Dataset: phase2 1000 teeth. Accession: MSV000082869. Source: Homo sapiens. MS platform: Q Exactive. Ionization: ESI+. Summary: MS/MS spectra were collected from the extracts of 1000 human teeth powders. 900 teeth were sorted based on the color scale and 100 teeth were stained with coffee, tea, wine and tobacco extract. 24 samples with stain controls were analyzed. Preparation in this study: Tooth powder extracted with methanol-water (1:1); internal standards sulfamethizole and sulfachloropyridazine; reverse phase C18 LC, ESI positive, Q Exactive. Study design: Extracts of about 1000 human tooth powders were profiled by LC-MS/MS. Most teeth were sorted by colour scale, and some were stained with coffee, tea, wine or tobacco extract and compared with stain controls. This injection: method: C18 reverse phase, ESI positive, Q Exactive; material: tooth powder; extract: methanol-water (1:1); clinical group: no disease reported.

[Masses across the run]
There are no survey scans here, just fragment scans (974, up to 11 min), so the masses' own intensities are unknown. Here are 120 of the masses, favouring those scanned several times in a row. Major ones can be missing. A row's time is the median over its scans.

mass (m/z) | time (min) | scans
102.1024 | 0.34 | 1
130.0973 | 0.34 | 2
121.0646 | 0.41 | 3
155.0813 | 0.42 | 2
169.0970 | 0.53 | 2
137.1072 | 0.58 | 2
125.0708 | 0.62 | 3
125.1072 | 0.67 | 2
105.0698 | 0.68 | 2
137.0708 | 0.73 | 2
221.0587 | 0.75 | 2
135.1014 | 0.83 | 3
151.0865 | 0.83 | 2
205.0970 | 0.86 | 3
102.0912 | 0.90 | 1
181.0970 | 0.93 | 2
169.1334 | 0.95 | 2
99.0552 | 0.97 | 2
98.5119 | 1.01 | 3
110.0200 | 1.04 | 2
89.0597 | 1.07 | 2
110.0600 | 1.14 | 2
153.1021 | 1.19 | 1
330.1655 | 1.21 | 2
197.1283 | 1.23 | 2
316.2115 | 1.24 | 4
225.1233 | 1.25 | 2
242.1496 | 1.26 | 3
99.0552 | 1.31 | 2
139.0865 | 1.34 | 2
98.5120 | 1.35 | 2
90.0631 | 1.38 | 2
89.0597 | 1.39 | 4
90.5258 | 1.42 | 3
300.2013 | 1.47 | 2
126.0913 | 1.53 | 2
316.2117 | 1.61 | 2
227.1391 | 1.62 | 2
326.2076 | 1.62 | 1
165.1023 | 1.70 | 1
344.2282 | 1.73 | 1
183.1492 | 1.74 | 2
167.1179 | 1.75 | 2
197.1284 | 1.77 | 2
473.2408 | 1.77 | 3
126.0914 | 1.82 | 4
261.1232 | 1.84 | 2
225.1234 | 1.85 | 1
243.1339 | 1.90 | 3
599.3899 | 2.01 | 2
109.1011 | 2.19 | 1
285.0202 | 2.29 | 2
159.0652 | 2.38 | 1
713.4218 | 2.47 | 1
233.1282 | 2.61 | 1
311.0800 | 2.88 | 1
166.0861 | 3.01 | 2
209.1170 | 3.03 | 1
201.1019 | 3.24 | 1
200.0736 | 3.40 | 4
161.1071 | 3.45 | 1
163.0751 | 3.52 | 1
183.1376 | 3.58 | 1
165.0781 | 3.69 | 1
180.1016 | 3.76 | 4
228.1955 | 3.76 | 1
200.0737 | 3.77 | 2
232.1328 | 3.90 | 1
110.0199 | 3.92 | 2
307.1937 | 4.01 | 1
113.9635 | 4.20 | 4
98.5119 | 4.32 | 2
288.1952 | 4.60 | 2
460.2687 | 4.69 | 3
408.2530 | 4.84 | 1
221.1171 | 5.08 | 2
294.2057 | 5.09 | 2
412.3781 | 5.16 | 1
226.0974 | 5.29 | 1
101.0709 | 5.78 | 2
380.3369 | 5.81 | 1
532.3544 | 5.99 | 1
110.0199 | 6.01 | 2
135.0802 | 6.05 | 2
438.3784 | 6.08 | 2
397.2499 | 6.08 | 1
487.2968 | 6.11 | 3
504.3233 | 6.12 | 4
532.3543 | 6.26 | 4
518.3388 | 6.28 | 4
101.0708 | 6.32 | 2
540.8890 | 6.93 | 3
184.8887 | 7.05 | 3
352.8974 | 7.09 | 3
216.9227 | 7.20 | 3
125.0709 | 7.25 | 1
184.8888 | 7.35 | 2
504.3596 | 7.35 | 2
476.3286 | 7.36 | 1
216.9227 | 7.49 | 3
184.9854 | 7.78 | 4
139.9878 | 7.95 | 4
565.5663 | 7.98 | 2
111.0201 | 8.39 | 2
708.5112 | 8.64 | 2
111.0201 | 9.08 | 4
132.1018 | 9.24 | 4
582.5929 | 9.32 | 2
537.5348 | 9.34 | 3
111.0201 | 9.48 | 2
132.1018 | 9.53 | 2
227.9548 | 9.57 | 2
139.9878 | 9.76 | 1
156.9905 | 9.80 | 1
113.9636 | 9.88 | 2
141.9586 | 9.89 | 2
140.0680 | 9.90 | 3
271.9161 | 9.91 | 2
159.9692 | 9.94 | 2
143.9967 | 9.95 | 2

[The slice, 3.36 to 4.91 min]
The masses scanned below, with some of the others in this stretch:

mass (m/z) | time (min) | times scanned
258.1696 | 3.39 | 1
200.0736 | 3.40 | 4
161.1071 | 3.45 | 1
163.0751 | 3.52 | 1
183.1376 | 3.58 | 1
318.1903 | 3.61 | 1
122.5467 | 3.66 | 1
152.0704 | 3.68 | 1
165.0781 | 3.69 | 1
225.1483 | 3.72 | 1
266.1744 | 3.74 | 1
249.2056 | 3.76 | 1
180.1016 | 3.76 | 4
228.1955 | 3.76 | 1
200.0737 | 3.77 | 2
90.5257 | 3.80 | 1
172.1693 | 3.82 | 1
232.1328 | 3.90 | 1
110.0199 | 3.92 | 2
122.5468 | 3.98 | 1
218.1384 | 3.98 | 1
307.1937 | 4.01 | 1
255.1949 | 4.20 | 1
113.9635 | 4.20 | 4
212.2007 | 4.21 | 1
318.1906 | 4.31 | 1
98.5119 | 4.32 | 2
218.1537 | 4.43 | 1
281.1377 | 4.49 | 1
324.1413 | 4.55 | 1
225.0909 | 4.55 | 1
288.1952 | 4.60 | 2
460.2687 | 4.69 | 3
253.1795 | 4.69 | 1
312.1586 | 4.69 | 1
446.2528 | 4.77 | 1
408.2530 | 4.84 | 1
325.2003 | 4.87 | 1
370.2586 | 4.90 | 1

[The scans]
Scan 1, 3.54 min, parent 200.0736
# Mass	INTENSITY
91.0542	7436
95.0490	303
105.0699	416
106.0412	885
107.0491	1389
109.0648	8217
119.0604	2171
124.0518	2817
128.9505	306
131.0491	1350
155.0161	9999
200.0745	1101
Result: The ion is C9H14NO2S+. (p = 1.00). Likely class: Benzene and substituted derivatives.
Peak formulas, by exact mass: 200.0745 precursor | 155.0161 C7H7O2S+ (C2H7N lost) | 131.0491 C9H7O+ | 124.0518 C7H8O2+• | 109.0648 C7H9O+ (C2H5NOS lost) | 107.0491 C7H7O+ (C2H7NOS lost) | 105.0699 C8H9+ (CH5NO2S lost) | 91.0542 C7H7+ (C2H7NO2S lost)

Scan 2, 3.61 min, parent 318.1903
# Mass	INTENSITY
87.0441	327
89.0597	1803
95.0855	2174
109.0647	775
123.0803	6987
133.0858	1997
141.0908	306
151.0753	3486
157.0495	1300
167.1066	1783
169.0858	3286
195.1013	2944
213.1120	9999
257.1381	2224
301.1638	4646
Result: Ion C15H28NO6+, likely [M+NH4]+ of C15H24O6; structure open. (p = 0.86).
Peak formulas, by exact mass: 301.1638 C15H25O6+ (NH3 lost) | 257.1381 C13H21O5+ (C2H7NO lost) | 213.1120 C11H17O4+ (C4H11NO2 lost) | 169.0858 C9H13O3+ (C6H15NO3 lost) | 167.1066 C10H15O2+ (C5H13NO4 lost) | 157.0495 C7H9O4+ (C8H19NO2 lost) | 151.0753 C9H11O2+ | 133.0858 C6H13O3+ (C9H15NO3 lost) | 123.0803 C8H11O+ (C7H17NO5 lost) | 109.0647 C7H9O+ | 95.0855 C7H11+ | 89.0597 C4H9O2+

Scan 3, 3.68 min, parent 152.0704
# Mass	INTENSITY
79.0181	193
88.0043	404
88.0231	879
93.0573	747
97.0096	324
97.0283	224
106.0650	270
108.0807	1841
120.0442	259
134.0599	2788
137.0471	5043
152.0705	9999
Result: The ion is C8H10NO2+. (p = 1.00). Likely class: Benzene and substituted derivatives. Possibly formed in the source.
Peak formulas, by exact mass: 152.0705 precursor | 137.0471 C7H7NO2+• | 134.0599 C8H8NO+ (H2O lost) | 120.0442 C7H6NO+ (CH4O lost) | 108.0807 C7H10N+ (CO2 lost) | 106.0650 C7H8N+ (CH2O2 lost) | 97.0283 C5H5O2+ (C3H5N lost) | 93.0573 C6H7N+•

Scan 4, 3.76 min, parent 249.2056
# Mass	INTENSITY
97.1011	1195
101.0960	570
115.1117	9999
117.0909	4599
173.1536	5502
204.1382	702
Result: The ion is C13H29O4+. (p = 1.00). Likely class: Organooxygen compounds.
Peak formulas, by exact mass: 173.1536 C10H21O2+ (C3H8O2 lost) | 117.0909 C6H13O2+ (C7H16O2 lost) | 115.1117 C7H15O+ (C6H14O3 lost) | 101.0960 C6H13O+ (C7H16O3 lost) | 97.1011 C7H13+

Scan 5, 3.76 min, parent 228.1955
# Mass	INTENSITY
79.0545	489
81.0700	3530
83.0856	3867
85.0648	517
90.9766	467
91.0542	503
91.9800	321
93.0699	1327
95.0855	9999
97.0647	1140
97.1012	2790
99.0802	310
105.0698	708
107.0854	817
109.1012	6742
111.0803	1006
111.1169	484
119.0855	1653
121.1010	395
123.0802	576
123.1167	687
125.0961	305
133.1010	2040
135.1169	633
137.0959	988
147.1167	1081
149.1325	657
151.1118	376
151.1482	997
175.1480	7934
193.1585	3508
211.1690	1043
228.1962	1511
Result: The ion is C13H26NO2+. (p = 1.00). Likely class: Fatty Acyls.
Peak formulas, by exact mass: 228.1962 precursor | 211.1690 C13H23O2+ (NH3 lost) | 193.1585 C13H21O+ (H2O + NH3 lost) | 175.1480 C13H19+ (2 H2O + NH3 lost) | 151.1482 C11H19+ (C2H7NO2 lost) | 149.1325 C11H17+ | 147.1167 C11H15+ | 135.1169 C10H15+ | 133.1010 C10H13+ | 123.1167 C9H15+ (C4H11NO2 lost) | 123.0802 C8H11O+ | 119.0855 C9H11+ | 111.1169 C8H15+ (C5H11NO2 lost) | 111.0803 C7H11O+ (C6H15NO lost) | 109.1012 C8H13+ (C5H13NO2 lost) | 107.0854 C8H11+ | 105.0698 C8H9+ | 97.1012 C7H13+ (C6H13NO2 lost) | 97.0647 C6H9O+ (C7H17NO lost) | 95.0855 C7H11+ (C6H15NO2 lost) | 93.0699 C7H9+ | 91.0542 C7H7+ | 85.0648 C5H9O+ (C8H17NO lost) | 83.0856 C6H11+ (C7H15NO2 lost) | 81.0700 C6H9+ (C7H17NO2 lost) | 79.0545 C6H7+

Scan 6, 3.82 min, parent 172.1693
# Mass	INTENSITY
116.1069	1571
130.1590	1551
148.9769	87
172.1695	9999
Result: Ion C10H22NO+, likely [M+H]+ of C10H21NO; structure open. (p = 0.98). Likely class: Carboxylic acids and derivatives.
Candidates for C10H21NO [M+H]+, with the chance of each: N,N-Dibutylacetamide, CCCCN(CCCC)C(C)=O (17%) | other (83%)
Peak formulas, by exact mass: 172.1695 precursor | 130.1590 C8H20N+ (C2H2O lost) | 116.1069 C6H14NO+ (C4H8 lost)

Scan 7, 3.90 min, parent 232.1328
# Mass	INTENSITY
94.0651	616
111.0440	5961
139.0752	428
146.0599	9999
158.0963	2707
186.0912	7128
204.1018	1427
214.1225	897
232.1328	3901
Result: Ion C14H18NO2+, likely [M+H]+ of C14H17NO2; structure open. (p = 0.72).
Peak formulas, by exact mass: 232.1328 precursor | 214.1225 C14H16NO+ (H2O lost) | 204.1018 C12H14NO2+ (C2H4 lost) | 186.0912 C12H12NO+ (C2H6O lost) | 158.0963 C11H12N+ (C3H6O2 lost) | 146.0599 C9H8NO+ (C5H10O lost) | 139.0752 C8H11O2+ (C6H7N lost) | 111.0440 C6H7O2+ (C8H11N lost) | 94.0651 C6H8N+ (C8H10O2 lost)

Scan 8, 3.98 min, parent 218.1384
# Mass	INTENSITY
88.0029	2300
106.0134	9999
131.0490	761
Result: The ion is C10H20NO4+. (p = 0.99).
Peak formulas, by exact mass: 106.0134 C2H4NO4+ (C8H16 lost) | 88.0029 C2H2NO3+ (C8H18O lost)

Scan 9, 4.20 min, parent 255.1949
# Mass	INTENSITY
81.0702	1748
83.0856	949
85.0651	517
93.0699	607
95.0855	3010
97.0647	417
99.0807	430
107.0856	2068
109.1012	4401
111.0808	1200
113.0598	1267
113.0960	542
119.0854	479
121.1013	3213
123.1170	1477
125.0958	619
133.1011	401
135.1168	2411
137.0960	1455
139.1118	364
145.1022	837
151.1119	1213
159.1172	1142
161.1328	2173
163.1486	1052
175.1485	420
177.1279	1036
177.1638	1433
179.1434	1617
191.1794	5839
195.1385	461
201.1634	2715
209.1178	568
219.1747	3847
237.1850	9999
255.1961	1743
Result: The ion is C15H27O3+. (p = 1.00).
Peak formulas, by exact mass: 255.1961 precursor | 237.1850 C15H25O2+ (H2O lost) | 219.1747 C15H23O+ (2 H2O lost) | 201.1634 C15H21+ (3 H2O lost) | 195.1385 C12H19O2+ (C3H8O lost) | 191.1794 C14H23+ (CH2O2 + H2O lost) | 179.1434 C12H19O+ (C3H8O2 lost) | 177.1638 C13H21+ (C2H6O3 lost) | 177.1279 C12H17O+ | 175.1485 C13H19+ | 163.1486 C12H19+ (C3H8O3 lost) | 161.1328 C12H17+ | 159.1172 C12H15+ | 151.1119 C10H15O+ (C5H12O2 lost) | 137.0960 C9H13O+ (C6H14O2 lost) | 135.1168 C10H15+ (C5H12O3 lost) | 133.1011 C10H13+ | 125.0958 C8H13O+ (C7H14O2 lost) | 123.1170 C9H15+ (C6H12O3 lost) | 121.1013 C9H13+ (C6H14O3 lost) | 119.0854 C9H11+ | 113.0960 C7H13O+ (C8H14O2 lost) | 113.0598 C6H9O2+ (C9H18O lost) | 111.0808 C7H11O+ (C8H16O2 lost) | 109.1012 C8H13+ (C7H14O3 lost) | 107.0856 C8H11+ (C7H16O3 lost) | 99.0807 C6H11O+ (C9H16O2 lost) | 97.0647 C6H9O+ (C9H18O2 lost) | 95.0855 C7H11+ (C8H16O3 lost) | 93.0699 C7H9+ (C8H18O3 lost) | 85.0651 C5H9O+ (C10H18O2 lost) | 83.0856 C6H11+ (C9H16O3 lost) | 81.0702 C6H9+ (C9H18O3 lost)

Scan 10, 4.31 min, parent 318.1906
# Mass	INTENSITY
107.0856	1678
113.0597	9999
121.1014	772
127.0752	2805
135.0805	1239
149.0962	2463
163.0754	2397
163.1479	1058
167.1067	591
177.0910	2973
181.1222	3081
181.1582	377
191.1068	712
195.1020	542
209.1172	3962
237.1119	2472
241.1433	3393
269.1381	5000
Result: Ion C15H28NO6+, likely [M+NH4]+ of C15H24O6; structure open. (p = 0.96).
Peak formulas, by exact mass: 269.1381 C14H21O5+ | 241.1433 C13H21O4+ (C2H7NO2 lost) | 237.1119 C13H17O4+ | 209.1172 C12H17O3+ | 191.1068 C12H15O2+ | 181.1222 C11H17O2+ (C4H11NO4 lost) | 167.1067 C10H15O2+ (C5H13NO4 lost) | 163.1479 C12H19+ (C3H9NO6 lost) | 163.0754 C10H11O2+ | 149.0962 C10H13O+ | 135.0805 C9H11O+ | 127.0752 C7H11O2+ (C8H17NO4 lost) | 121.1014 C9H13+ (C6H15NO6 lost) | 113.0597 C6H9O2+ | 107.0856 C8H11+

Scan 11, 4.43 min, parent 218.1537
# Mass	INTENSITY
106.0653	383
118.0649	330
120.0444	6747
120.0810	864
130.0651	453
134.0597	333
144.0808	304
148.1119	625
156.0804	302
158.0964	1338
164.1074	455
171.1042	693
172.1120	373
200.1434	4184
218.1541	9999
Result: Ion C14H20NO+, likely [M+H]+ of C14H19NO; structure open. (p = 0.75).
Peak formulas, by exact mass: 218.1541 precursor | 200.1434 C14H18N+ (H2O lost) | 172.1120 C12H14N+ (C2H6O lost) | 171.1042 C12H13N+• | 164.1074 C10H14NO+ (C4H6 lost) | 158.0964 C11H12N+ (C3H8O lost) | 156.0804 C11H10N+ | 148.1119 C10H14N+ (C4H6O lost) | 144.0808 C10H10N+ (C4H10O lost) | 134.0597 C8H8NO+ (C6H12 lost) | 130.0651 C9H8N+ (C5H12O lost) | 120.0810 C8H10N+ (C6H10O lost) | 120.0444 C7H6NO+ (C7H14 lost) | 118.0649 C8H8N+ (C6H12O lost) | 106.0653 C7H8N+ (C7H12O lost)

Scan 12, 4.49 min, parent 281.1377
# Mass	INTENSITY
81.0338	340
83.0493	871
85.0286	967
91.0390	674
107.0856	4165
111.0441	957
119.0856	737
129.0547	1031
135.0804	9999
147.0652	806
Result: The ion is C15H21O5+. (p = 0.99).
Candidates for C15H22O6 [M+H-H2O]+, with the chance of each: Cc1ccc(C2OC(CO)C(O)C(C(O)CO)O2)cc1C (9%) | Cc1ccc(C2OCC(O)C(C(O)C(O)CO)O2)c(C)c1 (5%) | other (86%)
Peak formulas, by exact mass: 147.0652 C6H11O4+ (C9H10O lost) | 135.0804 C9H11O+ (C6H10O4 lost) | 129.0547 C6H9O3+ (C9H12O2 lost) | 119.0856 C9H11+ (C6H10O5 lost) | 111.0441 C6H7O2+ (C9H14O3 lost) | 107.0856 C8H11+ (C7H10O5 lost) | 91.0390 C3H7O3+ (C12H14O2 lost) | 85.0286 C4H5O2+ (C11H16O3 lost) | 83.0493 C5H7O+ (C10H14O4 lost)

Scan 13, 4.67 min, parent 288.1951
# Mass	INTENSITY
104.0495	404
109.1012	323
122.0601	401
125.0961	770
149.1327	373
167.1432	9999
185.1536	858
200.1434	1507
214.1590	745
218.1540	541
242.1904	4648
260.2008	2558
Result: The ion is C18H26NO2+. (p = 0.99).
Peak formulas, by exact mass: 260.2008 C17H26NO+ (CO lost) | 242.1904 C17H24N+ (CH2O2 lost) | 218.1540 C14H20NO+ (C4H6O lost) | 214.1590 C15H20N+ (C3H6O2 lost) | 200.1434 C14H18N+ (C4H8O2 lost) | 185.1536 C11H21O2+ (C7H5N lost) | 167.1432 C11H19O+ (C7H7NO lost) | 125.0961 C8H13O+ (C10H13NO lost) | 122.0601 C7H8NO+ (C11H18O lost) | 104.0495 C7H6N+ (C11H20O2 lost)

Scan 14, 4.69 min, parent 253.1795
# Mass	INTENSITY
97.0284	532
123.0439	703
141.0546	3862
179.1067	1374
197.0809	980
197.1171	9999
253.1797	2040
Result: Ion C15H25O3+, likely [M+H]+ of C15H24O3; structure open. (p = 0.93).
Candidates for C15H24O3 [M+H]+, with the chance of each: 5,7-ditert-butyl-8-oxabicyclo[3.2.1]octane-3,6-dione, CC(C)(C)C1C(=O)C2(C(C)(C)C)CC(=O)CC1O2 (9%) | CC(C)(C)CC(=O)C=CC=CC(=O)OC(C)(C)C (in silico) (4%) | other (87%)
Peak formulas, by exact mass: 253.1797 precursor | 197.1171 C11H17O3+ (C4H8 lost) | 179.1067 C11H15O2+ (C4H10O lost) | 141.0546 C7H9O3+ (C8H16 lost) | 123.0439 C7H7O2+ (C8H18O lost) | 97.0284 C5H5O2+ (C10H20O lost)

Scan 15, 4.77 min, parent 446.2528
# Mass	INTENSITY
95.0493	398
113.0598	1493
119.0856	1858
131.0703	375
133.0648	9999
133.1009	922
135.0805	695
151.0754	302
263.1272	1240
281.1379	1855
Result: The ion is C25H36NO6+. (p = 0.99).
Peak formulas, by exact mass: 281.1379 C15H21O5+ (C10H15NO lost) | 263.1272 C15H19O4+ (C10H17NO2 lost) | 135.0805 C9H11O+ | 133.1009 C10H13+ | 133.0648 C9H9O+ | 119.0856 C9H11+ | 113.0598 C6H9O2+

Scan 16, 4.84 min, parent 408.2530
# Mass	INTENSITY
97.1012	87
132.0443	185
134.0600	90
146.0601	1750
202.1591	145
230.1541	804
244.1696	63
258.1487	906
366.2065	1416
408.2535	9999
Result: The ion is C26H34NO3+. (p = 0.98).
Peak formulas, by exact mass: 408.2535 precursor | 366.2065 C23H28NO3+ (C3H6 lost) | 258.1487 C16H20NO2+ (C10H14O lost) | 230.1541 C15H20NO+ (C11H14O2 lost) | 202.1591 C14H20N+ | 146.0601 C9H8NO+ | 134.0600 C8H8NO+ | 132.0443 C8H6NO+ | 97.1012 C7H13+

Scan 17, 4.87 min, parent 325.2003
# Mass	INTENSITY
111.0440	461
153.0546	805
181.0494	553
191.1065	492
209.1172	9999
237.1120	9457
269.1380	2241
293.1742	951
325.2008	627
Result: Tentative composition C18H29O5+. (p = 0.84).
Peak formulas, by exact mass: 325.2008 precursor | 293.1742 C17H25O4+ (CH4O lost) | 269.1380 C14H21O5+ (C4H8 lost) | 237.1120 C13H17O4+ (C5H12O lost) | 209.1172 C12H17O3+ (C6H12O2 lost) | 191.1065 C12H15O2+ (C6H14O3 lost) | 181.0494 C9H9O4+ (C9H20O lost) | 153.0546 C8H9O3+ (C10H20O2 lost) | 111.0440 C6H7O2+

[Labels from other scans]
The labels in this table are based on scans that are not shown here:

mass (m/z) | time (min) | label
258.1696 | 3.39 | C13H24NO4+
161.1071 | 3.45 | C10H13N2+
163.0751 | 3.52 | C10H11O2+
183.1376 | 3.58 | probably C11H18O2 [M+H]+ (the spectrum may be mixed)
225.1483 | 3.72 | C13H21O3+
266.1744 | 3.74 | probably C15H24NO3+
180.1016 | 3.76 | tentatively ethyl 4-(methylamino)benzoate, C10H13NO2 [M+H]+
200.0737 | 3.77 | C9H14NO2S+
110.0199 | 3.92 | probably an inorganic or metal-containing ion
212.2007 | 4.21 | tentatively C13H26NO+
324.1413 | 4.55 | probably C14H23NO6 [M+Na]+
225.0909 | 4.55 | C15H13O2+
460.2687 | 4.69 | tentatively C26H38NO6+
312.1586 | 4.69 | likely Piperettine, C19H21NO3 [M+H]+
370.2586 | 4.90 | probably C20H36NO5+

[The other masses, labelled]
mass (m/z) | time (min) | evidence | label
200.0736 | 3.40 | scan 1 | C9H14NO2S+
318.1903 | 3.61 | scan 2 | probably C15H24O6 [M+NH4]+
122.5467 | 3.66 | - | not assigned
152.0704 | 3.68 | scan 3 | C8H10NO2+
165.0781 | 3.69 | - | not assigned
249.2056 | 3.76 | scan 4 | C13H29O4+
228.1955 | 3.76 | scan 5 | C13H26NO2+
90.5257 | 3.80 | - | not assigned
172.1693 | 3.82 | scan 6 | probably C10H21NO [M+H]+
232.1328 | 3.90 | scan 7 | probably C14H17NO2 [M+H]+
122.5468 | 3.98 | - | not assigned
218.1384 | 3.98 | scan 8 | C10H20NO4+
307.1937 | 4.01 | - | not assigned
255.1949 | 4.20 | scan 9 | C15H27O3+
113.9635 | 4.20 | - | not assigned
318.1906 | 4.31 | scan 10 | probably C15H24O6 [M+NH4]+
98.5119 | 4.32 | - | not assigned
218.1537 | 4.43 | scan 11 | probably C14H19NO [M+H]+
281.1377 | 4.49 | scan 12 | C15H21O5+
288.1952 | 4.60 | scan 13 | C18H26NO2+
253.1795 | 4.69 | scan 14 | probably C15H24O3 [M+H]+
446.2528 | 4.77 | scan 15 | C25H36NO6+
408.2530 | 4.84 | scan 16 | C26H34NO3+
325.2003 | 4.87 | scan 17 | tentatively C18H29O5+